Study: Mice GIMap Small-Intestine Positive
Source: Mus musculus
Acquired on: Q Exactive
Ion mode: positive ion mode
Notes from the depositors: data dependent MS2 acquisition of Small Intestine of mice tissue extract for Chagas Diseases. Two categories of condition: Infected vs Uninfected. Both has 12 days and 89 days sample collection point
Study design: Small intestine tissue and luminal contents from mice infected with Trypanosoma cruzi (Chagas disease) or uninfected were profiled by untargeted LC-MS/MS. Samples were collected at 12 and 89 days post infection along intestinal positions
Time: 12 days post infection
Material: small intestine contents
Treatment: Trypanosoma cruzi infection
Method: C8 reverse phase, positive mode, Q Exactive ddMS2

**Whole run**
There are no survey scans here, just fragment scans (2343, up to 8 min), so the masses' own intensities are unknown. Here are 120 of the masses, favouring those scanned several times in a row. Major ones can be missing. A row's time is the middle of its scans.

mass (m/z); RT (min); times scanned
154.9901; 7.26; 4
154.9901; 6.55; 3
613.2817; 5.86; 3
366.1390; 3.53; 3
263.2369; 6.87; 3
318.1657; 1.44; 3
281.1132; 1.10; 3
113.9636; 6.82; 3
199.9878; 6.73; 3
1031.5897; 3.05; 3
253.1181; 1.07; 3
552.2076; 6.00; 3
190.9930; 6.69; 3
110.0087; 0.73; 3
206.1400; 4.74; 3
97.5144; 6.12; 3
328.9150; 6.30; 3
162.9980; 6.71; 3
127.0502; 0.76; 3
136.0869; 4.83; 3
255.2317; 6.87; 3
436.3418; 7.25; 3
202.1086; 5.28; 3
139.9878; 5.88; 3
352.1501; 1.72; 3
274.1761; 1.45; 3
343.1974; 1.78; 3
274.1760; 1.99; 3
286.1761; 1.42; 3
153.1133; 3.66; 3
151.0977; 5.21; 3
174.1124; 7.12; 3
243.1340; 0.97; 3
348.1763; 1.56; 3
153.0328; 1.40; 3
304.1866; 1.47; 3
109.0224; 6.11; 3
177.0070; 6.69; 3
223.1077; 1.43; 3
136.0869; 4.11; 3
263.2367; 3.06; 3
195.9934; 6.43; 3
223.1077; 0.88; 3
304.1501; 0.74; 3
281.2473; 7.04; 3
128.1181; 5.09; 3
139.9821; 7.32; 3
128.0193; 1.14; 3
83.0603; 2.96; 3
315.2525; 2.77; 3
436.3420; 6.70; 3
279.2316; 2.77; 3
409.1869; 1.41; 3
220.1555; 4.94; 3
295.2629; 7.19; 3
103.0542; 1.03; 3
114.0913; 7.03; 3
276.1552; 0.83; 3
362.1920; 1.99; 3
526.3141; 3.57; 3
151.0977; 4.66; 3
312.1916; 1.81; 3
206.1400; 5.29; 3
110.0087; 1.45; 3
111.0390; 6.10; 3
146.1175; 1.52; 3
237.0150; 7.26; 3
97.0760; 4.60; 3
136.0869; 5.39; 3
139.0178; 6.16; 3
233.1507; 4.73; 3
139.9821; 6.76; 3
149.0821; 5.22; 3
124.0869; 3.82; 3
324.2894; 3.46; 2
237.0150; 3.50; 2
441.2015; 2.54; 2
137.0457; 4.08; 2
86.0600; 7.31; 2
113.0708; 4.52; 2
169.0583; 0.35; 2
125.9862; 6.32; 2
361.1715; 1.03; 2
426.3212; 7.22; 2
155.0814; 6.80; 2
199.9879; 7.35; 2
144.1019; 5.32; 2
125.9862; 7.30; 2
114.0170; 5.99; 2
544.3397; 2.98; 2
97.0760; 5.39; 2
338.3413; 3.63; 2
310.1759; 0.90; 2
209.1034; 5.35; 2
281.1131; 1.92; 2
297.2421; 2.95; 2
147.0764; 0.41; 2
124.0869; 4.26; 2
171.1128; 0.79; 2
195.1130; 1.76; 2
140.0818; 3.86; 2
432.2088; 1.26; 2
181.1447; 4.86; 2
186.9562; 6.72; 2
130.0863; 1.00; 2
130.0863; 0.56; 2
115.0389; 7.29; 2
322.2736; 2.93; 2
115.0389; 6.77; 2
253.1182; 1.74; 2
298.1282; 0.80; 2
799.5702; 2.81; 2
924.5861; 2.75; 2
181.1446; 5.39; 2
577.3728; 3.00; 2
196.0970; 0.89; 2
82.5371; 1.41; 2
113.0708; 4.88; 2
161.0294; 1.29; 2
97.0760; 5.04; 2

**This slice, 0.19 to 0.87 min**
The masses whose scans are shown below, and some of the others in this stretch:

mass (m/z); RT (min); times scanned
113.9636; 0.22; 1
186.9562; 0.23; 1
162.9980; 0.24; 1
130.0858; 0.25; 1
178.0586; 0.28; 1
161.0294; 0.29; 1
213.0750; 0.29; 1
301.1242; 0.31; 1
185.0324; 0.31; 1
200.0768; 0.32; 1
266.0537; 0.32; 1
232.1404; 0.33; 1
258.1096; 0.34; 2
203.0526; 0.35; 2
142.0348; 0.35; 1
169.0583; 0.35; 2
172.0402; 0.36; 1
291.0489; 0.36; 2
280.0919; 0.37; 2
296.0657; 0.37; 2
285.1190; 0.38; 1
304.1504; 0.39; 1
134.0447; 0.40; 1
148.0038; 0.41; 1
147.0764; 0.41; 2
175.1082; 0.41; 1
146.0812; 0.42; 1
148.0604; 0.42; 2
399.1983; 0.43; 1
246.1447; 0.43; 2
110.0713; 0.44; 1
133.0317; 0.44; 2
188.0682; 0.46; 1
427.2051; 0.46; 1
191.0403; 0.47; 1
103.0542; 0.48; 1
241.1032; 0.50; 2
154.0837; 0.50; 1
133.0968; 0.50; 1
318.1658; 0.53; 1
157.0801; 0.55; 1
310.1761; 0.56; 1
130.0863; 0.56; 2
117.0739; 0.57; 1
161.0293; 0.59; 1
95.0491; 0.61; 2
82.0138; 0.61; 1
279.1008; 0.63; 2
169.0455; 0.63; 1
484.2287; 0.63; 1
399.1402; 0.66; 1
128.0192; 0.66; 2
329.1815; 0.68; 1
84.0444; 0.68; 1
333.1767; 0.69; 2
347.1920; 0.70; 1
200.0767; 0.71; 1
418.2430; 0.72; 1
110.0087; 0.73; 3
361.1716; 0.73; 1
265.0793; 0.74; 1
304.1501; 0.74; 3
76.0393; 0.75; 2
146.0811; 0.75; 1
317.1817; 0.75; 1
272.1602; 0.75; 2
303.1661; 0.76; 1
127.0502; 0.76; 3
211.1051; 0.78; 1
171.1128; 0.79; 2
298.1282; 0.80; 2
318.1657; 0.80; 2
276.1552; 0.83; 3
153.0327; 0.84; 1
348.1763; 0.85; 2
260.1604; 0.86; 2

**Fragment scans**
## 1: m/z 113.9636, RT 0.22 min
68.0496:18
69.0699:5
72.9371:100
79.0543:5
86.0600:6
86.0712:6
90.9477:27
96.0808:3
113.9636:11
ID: Reads as iron adduct ion (FeC2H4NO+). Estimated probability 0.97.

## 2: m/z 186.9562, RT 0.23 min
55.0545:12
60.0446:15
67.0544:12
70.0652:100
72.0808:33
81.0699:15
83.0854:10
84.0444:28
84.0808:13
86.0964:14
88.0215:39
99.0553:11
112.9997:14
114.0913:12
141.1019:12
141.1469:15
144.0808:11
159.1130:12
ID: No annotation.

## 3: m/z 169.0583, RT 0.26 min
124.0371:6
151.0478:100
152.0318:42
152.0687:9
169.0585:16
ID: Best structure, with high confidence: Glutamine, NC(=O)CCC(N)C(=O)O (C5H10N2O3, [M+Na]+). Estimated probability 0.94. Likely class: Carboxylic acids and derivatives.
Possible structures for C5H10N2O3 [M+Na]+ (probability): Glutamine, NC(=O)CCC(N)C(=O)O (0.94); other (0.06)
Annotated peaks: 124.0371 C4H7NNaO2+ (loss of CH3NO); 151.0478 C5H8N2NaO2+ (loss of H2O); 152.0318 C5H7NNaO3+ (loss of NH3); 169.0585 C5H10N2NaO3+ precursor

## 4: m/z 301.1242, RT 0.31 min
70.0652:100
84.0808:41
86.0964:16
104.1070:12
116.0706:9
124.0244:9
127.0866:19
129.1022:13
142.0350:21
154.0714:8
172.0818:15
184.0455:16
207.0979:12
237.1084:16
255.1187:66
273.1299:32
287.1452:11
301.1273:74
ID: Formula candidates: C9H21N2O9+ 0.79. The first would be C9H20N2O9 as [M+H]+. If C9H21N2O9+: fragments: 273.1299 C8H21N2O8+, 255.1187 C8H19N2O7+, 237.1084 C8H17N2O6+, 207.0979 C7H15N2O5+, 184.0455 C4H10NO7+, 154.0714 C4H12NO5+, 142.0350 C2H8NO6+, 129.1022 C6H13N2O+, 127.0866 C6H11N2O+, 124.0244 C2H6NO5+, 116.0706 C5H10NO2+, 104.1070 C5H14NO+, 86.0964 C5H12N+, 84.0808 C5H10N+, 70.0652 C4H8N+. Losses from the precursor: CO to 273.1299, CH2O2 to 255.1187, CH2O2 + H2O to 237.1084, C5H7NO3 to 172.0818.

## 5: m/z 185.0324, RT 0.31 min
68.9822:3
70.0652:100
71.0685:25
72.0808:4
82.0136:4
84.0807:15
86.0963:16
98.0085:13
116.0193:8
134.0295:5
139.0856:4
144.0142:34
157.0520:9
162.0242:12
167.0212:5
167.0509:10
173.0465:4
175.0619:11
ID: Elutes with scan 3, and together they fit one molecule, C5H10N2O3, as [M+Na]+ there and [M+K]+ here. That would make the ion C5H10KN2O3+.
Possible structures for C5H10N2O3 [M+K]+ (probability): Glutamine, NC(=O)CCC(N)C(=O)O (0.17); other (0.83)
Annotated peaks: 70.0652 C4H8N+; 167.0212 C5H8KN2O2+ (loss of H2O)

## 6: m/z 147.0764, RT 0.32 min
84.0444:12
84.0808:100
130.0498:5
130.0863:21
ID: Appears at about the same time as scan 3, and the two masses fit one molecule, C5H10N2O3, as [M+Na]+ there and [M+H]+ here. That would make the ion C5H11N2O3+.

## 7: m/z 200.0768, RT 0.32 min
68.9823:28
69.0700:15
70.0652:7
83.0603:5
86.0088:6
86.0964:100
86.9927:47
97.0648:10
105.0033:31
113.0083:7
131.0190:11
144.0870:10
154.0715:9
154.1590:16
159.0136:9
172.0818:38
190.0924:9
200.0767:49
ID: Losses from the precursor: CO to 172.0818.

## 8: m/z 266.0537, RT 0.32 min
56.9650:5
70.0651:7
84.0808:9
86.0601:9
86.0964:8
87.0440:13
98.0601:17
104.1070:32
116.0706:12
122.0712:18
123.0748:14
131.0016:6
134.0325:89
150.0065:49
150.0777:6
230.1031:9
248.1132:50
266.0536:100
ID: Tentatively Deoxycytidine, N=c1ccn(C2CC(O)C(CO)O2)c(O)n1 (C9H13N3O4, [M+K]+). Estimated probability 0.64.
Possible structures for C9H13N3O4 [M+K]+ (probability): Deoxycytidine, N=c1ccn(C2CC(O)C(CO)O2)c(O)n1 (0.64); other (0.36)
Annotated peaks: 70.0651 C4H8N+; 84.0808 C5H10N+; 86.0601 C4H8NO+; 86.0964 C5H12N+; 87.0440 C4H7O2+; 98.0601 C5H8NO+; 116.0706 C5H10NO2+; 122.0712 C6H8N3+; 150.0065 C4H5KN3O+; 266.0536 C9H13KN3O4+ precursor

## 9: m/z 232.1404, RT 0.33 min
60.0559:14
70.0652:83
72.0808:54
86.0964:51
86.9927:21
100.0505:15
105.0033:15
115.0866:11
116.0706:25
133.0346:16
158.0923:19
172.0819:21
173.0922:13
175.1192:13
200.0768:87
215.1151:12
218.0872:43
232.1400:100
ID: Tentative composition C8H18N5O3+. Estimated probability 0.80. Likely class: Carboxylic acids and derivatives.
Possible structures for C8H17N5O3 [M+H]+ (probability): Gly-Arg, N=C(N)NCCCC(NC(=O)CN)C(=O)O (0.23); Arginylglycine, N=C(N)NCCCC(N)C(=O)NCC(=O)O (0.14); other (0.63)
Annotated peaks: 70.0652 C4H8N+; 72.0808 C4H10N+; 86.0964 C5H12N+; 100.0505 C3H6N3O+; 115.0866 C5H11N2O+; 116.0706 C5H10NO2+; 158.0923 C6H12N3O2+ (loss of C2H6N2O); 172.0819 C5H10N5O2+ (loss of C3H8O); 173.0922 C7H13N2O3+ (loss of CH5N3); 175.1192 C6H15N4O2+ (loss of C2H3NO); 232.1400 C8H18N5O3+ precursor

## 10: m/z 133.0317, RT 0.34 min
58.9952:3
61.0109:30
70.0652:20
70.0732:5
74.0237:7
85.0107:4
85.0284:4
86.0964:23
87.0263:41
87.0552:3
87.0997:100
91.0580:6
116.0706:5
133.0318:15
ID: Losses from the precursor: CH2O2 to 87.0263.

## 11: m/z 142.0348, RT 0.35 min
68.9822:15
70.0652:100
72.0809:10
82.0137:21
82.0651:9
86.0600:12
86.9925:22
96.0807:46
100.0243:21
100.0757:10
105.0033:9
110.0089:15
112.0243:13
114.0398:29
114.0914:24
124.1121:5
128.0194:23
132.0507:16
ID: Losses from the precursor: CO to 114.0398, CH4O to 110.0089, C2H2O to 100.0243, C2H4O2 to 82.0137.

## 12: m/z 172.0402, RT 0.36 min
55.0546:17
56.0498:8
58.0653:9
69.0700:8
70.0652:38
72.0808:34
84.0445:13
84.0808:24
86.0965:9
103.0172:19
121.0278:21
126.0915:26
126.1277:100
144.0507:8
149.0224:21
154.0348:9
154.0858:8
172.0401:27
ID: Tentative composition C5H11NNaO2S+.

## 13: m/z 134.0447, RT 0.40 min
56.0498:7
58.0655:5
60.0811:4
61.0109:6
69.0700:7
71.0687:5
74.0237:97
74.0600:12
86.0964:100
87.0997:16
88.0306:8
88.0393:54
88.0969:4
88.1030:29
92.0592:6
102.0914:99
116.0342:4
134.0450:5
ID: Best structure, with high confidence: Aspartic acid, NC(CC(=O)O)C(=O)O (C4H7NO4, [M+H]+). Much of the strong signal is not assigned to this ion.

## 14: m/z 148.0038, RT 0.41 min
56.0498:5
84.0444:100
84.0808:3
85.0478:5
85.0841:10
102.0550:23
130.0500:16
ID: The ion is C2H7NNaO3S+. This ion alone may not settle the call. Much of the strong signal is not assigned to this ion.

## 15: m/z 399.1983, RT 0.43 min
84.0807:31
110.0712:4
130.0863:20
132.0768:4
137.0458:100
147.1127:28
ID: Formula candidates: C16H27N6O6+ 0.66. The first would be C16H26N6O6 as [M+H]+. If C16H27N6O6+: fragment formulas: 147.1127 C6H15N2O2+, 137.0458 C5H5N4O+, 130.0863 C6H12NO2+, 84.0807 C5H10N+.

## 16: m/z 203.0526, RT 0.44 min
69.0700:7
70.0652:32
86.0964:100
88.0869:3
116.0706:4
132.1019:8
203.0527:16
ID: Unknown.

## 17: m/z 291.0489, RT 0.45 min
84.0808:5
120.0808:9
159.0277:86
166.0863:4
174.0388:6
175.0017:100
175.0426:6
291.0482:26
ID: Tentatively Deoxyinosine, O=c1[nH]cnc2c1ncn2C1CC(O)C(CO)O1 (C10H12N4O4, [M+K]+). This ion alone may not settle the call. Estimated probability 0.62.
Annotated peaks: 84.0808 C5H10N+; 120.0808 C8H10N+; 166.0863 C9H12NO2+; 291.0482 C10H12KN4O4+ precursor

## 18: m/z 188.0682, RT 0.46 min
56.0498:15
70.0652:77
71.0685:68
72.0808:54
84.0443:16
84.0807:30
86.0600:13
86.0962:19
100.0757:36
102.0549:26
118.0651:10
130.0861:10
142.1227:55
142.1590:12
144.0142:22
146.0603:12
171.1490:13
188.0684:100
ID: Tentative composition C9H11NNaO2+. This ion alone may not settle the call.

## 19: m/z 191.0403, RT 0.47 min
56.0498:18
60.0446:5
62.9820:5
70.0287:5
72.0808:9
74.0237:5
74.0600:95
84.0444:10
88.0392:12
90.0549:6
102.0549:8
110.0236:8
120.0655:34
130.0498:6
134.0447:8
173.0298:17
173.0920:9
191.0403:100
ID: Losses from the precursor: H2O to 173.0298. By mass alone: 120.0655 C4H10NO3+.

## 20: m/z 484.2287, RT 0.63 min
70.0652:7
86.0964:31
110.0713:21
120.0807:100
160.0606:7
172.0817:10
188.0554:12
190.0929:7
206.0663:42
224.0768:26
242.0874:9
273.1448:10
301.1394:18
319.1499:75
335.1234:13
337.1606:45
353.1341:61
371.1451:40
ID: Formula candidates: C22H34N3O9+ 0.55. The first would be C22H33N3O9 as [M+H]+. If C22H34N3O9+: assigned ions: 371.1451 C16H23N2O8+, 353.1341 C16H21N2O7+, 337.1606 C13H25N2O8+, 335.1234 C16H19N2O6+, 319.1499 C13H23N2O7+, 301.1394 C13H21N2O6+, 273.1448 C12H21N2O5+, 242.0874 C7H16NO8+, 224.0768 C7H14NO7+, 206.0663 C7H12NO6+, 188.0554 C7H10NO5+, 160.0606 C6H10NO4+, 120.0807 C8H10N+, 110.0713 C5H8N3+, 86.0964 C5H12N+, 70.0652 C4H8N+.

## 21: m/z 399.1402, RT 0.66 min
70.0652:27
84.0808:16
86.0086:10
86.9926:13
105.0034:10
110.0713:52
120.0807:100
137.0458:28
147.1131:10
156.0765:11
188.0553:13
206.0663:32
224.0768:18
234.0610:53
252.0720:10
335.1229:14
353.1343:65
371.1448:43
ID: Losses from the precursor: CO to 371.1448, CH2O2 to 353.1343. By mass alone: 156.0765 C6H10N3O2+, 147.1131 C6H15N2O2+, 137.0458 C5H5N4O+, 120.0807 C8H10N+, 110.0713 C5H8N3+, 84.0808 C5H10N+, 70.0652 C4H8N+.

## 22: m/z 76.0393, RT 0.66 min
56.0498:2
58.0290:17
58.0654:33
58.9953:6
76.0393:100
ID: Ion C2H6NO2+, likely [M+H]+ of C2H5NO2; structure open.

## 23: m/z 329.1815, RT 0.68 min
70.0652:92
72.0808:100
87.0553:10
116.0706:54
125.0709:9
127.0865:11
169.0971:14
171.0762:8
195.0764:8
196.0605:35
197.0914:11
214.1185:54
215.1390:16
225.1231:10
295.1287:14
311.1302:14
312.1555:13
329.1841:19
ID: [M+H]+ of C14H24N4O5; a weak lead is Val-Asn-Pro, CC(C)C(N)C(=O)NC(CC(N)=O)C(=O)N1CCCC1C(=O)O or something close to it. Estimated probability 0.66.
Annotated peaks: 70.0652 C4H8N+; 72.0808 C4H10N+; 87.0553 C3H7N2O+; 116.0706 C5H10NO2+; 125.0709 C6H9N2O+; 127.0865 C6H11N2O+; 169.0971 C8H13N2O2+; 171.0762 C7H11N2O3+; 195.0764 C9H11N2O3+; 196.0605 C9H10NO4+; 197.0914 C9H13N2O3+; 214.1185 C9H16N3O3+; 215.1390 C10H19N2O3+; 225.1231 C11H17N2O3+; 312.1555 C14H22N3O5+ (loss of NH3); 329.1841 C14H25N4O5+ precursor

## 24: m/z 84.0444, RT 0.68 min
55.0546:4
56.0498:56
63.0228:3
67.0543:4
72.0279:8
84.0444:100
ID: Ion C4H6NO+, likely [M+H]+ of C4H5NO; structure open. Estimated probability 0.79.
Annotated peaks: 56.0498 C3H6N+ (loss of CO); 84.0444 C4H6NO+ precursor

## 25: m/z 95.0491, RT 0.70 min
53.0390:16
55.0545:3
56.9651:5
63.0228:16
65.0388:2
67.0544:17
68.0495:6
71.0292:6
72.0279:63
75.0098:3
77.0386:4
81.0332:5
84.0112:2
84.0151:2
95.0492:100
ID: The ion is C6H7O+. A better scan would help confirm this.

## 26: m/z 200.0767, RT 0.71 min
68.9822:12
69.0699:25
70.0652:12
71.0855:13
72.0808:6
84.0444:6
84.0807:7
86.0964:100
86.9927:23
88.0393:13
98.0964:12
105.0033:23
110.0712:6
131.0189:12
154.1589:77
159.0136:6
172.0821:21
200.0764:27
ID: Losses from the precursor: CO to 172.0821.

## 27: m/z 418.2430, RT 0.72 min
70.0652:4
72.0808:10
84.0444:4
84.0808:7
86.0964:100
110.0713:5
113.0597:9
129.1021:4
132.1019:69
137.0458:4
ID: Tentative composition C20H36NO8+. Estimated probability 0.57.
Annotated peaks: 70.0652 C4H8N+; 72.0808 C4H10N+; 84.0444 C4H6NO+; 84.0808 C5H10N+; 86.0964 C5H12N+; 113.0597 C6H9O2+; 132.1019 C6H14NO2+

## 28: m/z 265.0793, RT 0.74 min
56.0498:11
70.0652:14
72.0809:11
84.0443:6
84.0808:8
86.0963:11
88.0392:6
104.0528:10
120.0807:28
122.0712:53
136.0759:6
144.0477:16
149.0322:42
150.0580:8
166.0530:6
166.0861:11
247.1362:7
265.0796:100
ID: The ion is C10H14N2NaO5+. Estimated probability 0.99. Likely class: Pyrimidine nucleosides.
Annotated peaks: 56.0498 C3H6N+; 70.0652 C4H8N+; 72.0809 C4H10N+; 84.0443 C4H6NO+; 84.0808 C5H10N+; 86.0963 C5H12N+; 88.0392 C3H6NO2+; 120.0807 C8H10N+; 136.0759 C8H10NO+; 149.0322 C5H6N2NaO2+; 166.0861 C9H12NO2+ (loss of CH2NNaO3); 265.0796 C10H14N2NaO5+ precursor

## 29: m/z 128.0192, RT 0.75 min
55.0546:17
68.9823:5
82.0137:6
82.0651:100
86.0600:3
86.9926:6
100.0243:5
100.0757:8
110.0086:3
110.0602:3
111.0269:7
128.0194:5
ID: Unassigned.

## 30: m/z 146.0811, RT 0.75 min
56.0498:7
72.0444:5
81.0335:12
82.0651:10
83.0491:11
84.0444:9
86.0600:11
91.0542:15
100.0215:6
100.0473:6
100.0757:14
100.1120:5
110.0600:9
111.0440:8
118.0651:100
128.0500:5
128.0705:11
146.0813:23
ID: Tentative composition C6H12NO3+.

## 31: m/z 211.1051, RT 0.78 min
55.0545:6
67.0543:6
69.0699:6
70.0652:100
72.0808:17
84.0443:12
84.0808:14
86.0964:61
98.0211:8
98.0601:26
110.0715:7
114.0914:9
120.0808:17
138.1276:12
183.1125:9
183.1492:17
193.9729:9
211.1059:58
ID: Tentative composition C8H16N2NaO3+. Estimated probability 0.51.
Annotated peaks: 55.0545 C4H7+; 67.0543 C5H7+; 69.0699 C5H9+; 70.0652 C4H8N+; 72.0808 C4H10N+; 84.0443 C4H6NO+; 84.0808 C5H10N+; 86.0964 C5H12N+; 98.0211 C2H5NNaO2+; 98.0601 C5H8NO+; 114.0914 C6H12NO+ (loss of C2H4NNaO2); 120.0808 C8H10N+; 211.1059 C8H16N2NaO3+ precursor

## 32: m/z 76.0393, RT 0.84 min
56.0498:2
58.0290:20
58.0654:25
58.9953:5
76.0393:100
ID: Ion C2H6NO2+, likely [M+H]+ of C2H5NO2; structure open.

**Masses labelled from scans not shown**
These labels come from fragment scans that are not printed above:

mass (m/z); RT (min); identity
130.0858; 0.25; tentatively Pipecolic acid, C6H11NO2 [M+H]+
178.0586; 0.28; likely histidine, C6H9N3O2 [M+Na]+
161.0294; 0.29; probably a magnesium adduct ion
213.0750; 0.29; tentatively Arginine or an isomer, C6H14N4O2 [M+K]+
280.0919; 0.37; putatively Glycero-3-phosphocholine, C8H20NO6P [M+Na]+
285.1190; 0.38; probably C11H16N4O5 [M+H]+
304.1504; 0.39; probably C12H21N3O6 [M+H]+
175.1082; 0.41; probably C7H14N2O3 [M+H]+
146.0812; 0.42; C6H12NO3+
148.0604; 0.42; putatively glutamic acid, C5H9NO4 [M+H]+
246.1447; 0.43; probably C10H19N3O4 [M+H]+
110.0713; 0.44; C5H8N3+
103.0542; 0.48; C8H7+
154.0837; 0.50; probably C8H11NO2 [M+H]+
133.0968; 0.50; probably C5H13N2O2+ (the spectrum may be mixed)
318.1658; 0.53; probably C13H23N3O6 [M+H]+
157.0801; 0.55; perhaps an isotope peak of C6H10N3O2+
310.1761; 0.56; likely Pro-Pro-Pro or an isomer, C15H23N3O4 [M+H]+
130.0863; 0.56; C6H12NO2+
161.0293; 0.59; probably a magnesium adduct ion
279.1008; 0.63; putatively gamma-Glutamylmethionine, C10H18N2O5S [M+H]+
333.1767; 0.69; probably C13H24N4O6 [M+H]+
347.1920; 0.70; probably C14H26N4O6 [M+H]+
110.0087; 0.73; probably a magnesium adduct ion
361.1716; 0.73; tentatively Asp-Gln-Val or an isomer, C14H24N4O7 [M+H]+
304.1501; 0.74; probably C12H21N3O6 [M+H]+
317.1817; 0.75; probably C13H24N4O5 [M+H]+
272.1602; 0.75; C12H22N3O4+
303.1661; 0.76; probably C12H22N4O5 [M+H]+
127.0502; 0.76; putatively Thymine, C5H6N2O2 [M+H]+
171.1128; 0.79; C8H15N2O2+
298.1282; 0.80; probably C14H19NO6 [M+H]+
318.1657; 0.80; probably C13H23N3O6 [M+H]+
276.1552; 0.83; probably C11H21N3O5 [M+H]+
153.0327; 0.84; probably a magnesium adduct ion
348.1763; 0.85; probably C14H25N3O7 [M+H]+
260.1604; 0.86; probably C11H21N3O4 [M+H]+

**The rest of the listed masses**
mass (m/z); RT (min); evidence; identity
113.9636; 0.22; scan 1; probably an iron adduct ion
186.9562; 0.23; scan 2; unknown
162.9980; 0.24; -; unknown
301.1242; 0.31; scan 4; unknown
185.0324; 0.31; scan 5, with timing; probably [M+K]+ of the molecule that gives 169.0583 (Glutamine)
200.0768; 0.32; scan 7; unknown
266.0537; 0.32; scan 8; tentatively Deoxycytidine, C9H13N3O4 [M+K]+
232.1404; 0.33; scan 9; tentatively C8H18N5O3+
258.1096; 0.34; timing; probably [M+H]+ of the molecule that gives 280.0919 (putatively Glycero-3-phosphocholine)
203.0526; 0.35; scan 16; unknown
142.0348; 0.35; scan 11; unknown
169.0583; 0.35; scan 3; Glutamine, C5H10N2O3 [M+Na]+
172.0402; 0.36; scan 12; tentatively C5H11NNaO2S+
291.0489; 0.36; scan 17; tentatively Deoxyinosine, C10H12N4O4 [M+K]+
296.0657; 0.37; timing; probably [M+K]+ of the molecule that gives 280.0919 (putatively Glycero-3-phosphocholine)
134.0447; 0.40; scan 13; likely Aspartic acid, C4H7NO4 [M+H]+ (the spectrum may be mixed)
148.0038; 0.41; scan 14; probably C2H7NNaO3S+ (the spectrum may be mixed)
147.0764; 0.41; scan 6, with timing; probably [M+H]+ of the molecule that gives 169.0583 (Glutamine)
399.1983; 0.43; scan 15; unknown
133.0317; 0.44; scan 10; unknown
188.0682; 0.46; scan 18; tentatively C9H11NNaO2+
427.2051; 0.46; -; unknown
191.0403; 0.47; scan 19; unknown
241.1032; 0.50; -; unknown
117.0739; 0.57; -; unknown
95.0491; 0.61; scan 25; probably C6H7O+
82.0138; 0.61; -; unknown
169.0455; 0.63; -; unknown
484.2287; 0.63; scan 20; unknown
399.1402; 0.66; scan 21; unknown
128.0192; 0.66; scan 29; unknown
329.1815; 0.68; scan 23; tentatively Val-Asn-Pro or an isomer, C14H24N4O5 [M+H]+
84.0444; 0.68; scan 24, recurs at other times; probably C4H5NO [M+H]+ (perhaps background, or a peak's tail)
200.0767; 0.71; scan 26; unknown
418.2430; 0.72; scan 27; tentatively C20H36NO8+
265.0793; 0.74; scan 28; C10H14N2NaO5+
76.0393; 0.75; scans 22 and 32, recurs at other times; probably C2H5NO2 [M+H]+ (perhaps background, or a peak's tail)
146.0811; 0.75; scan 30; tentatively C6H12NO3+
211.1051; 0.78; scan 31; tentatively C8H16N2NaO3+

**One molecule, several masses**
- At 0.35 min, 3 masses probably come from one molecule, Glutamine (C5H10N2O3): 169.0583 [M+Na]+, 147.0764 [M+H]+ and 185.0324 [M+K]+.
- At 0.37 min, 3 masses probably come from one molecule, putatively Glycero-3-phosphocholine (C8H20NO6P): 280.0919 [M+Na]+, 258.1096 [M+H]+ and 296.0657 [M+K]+.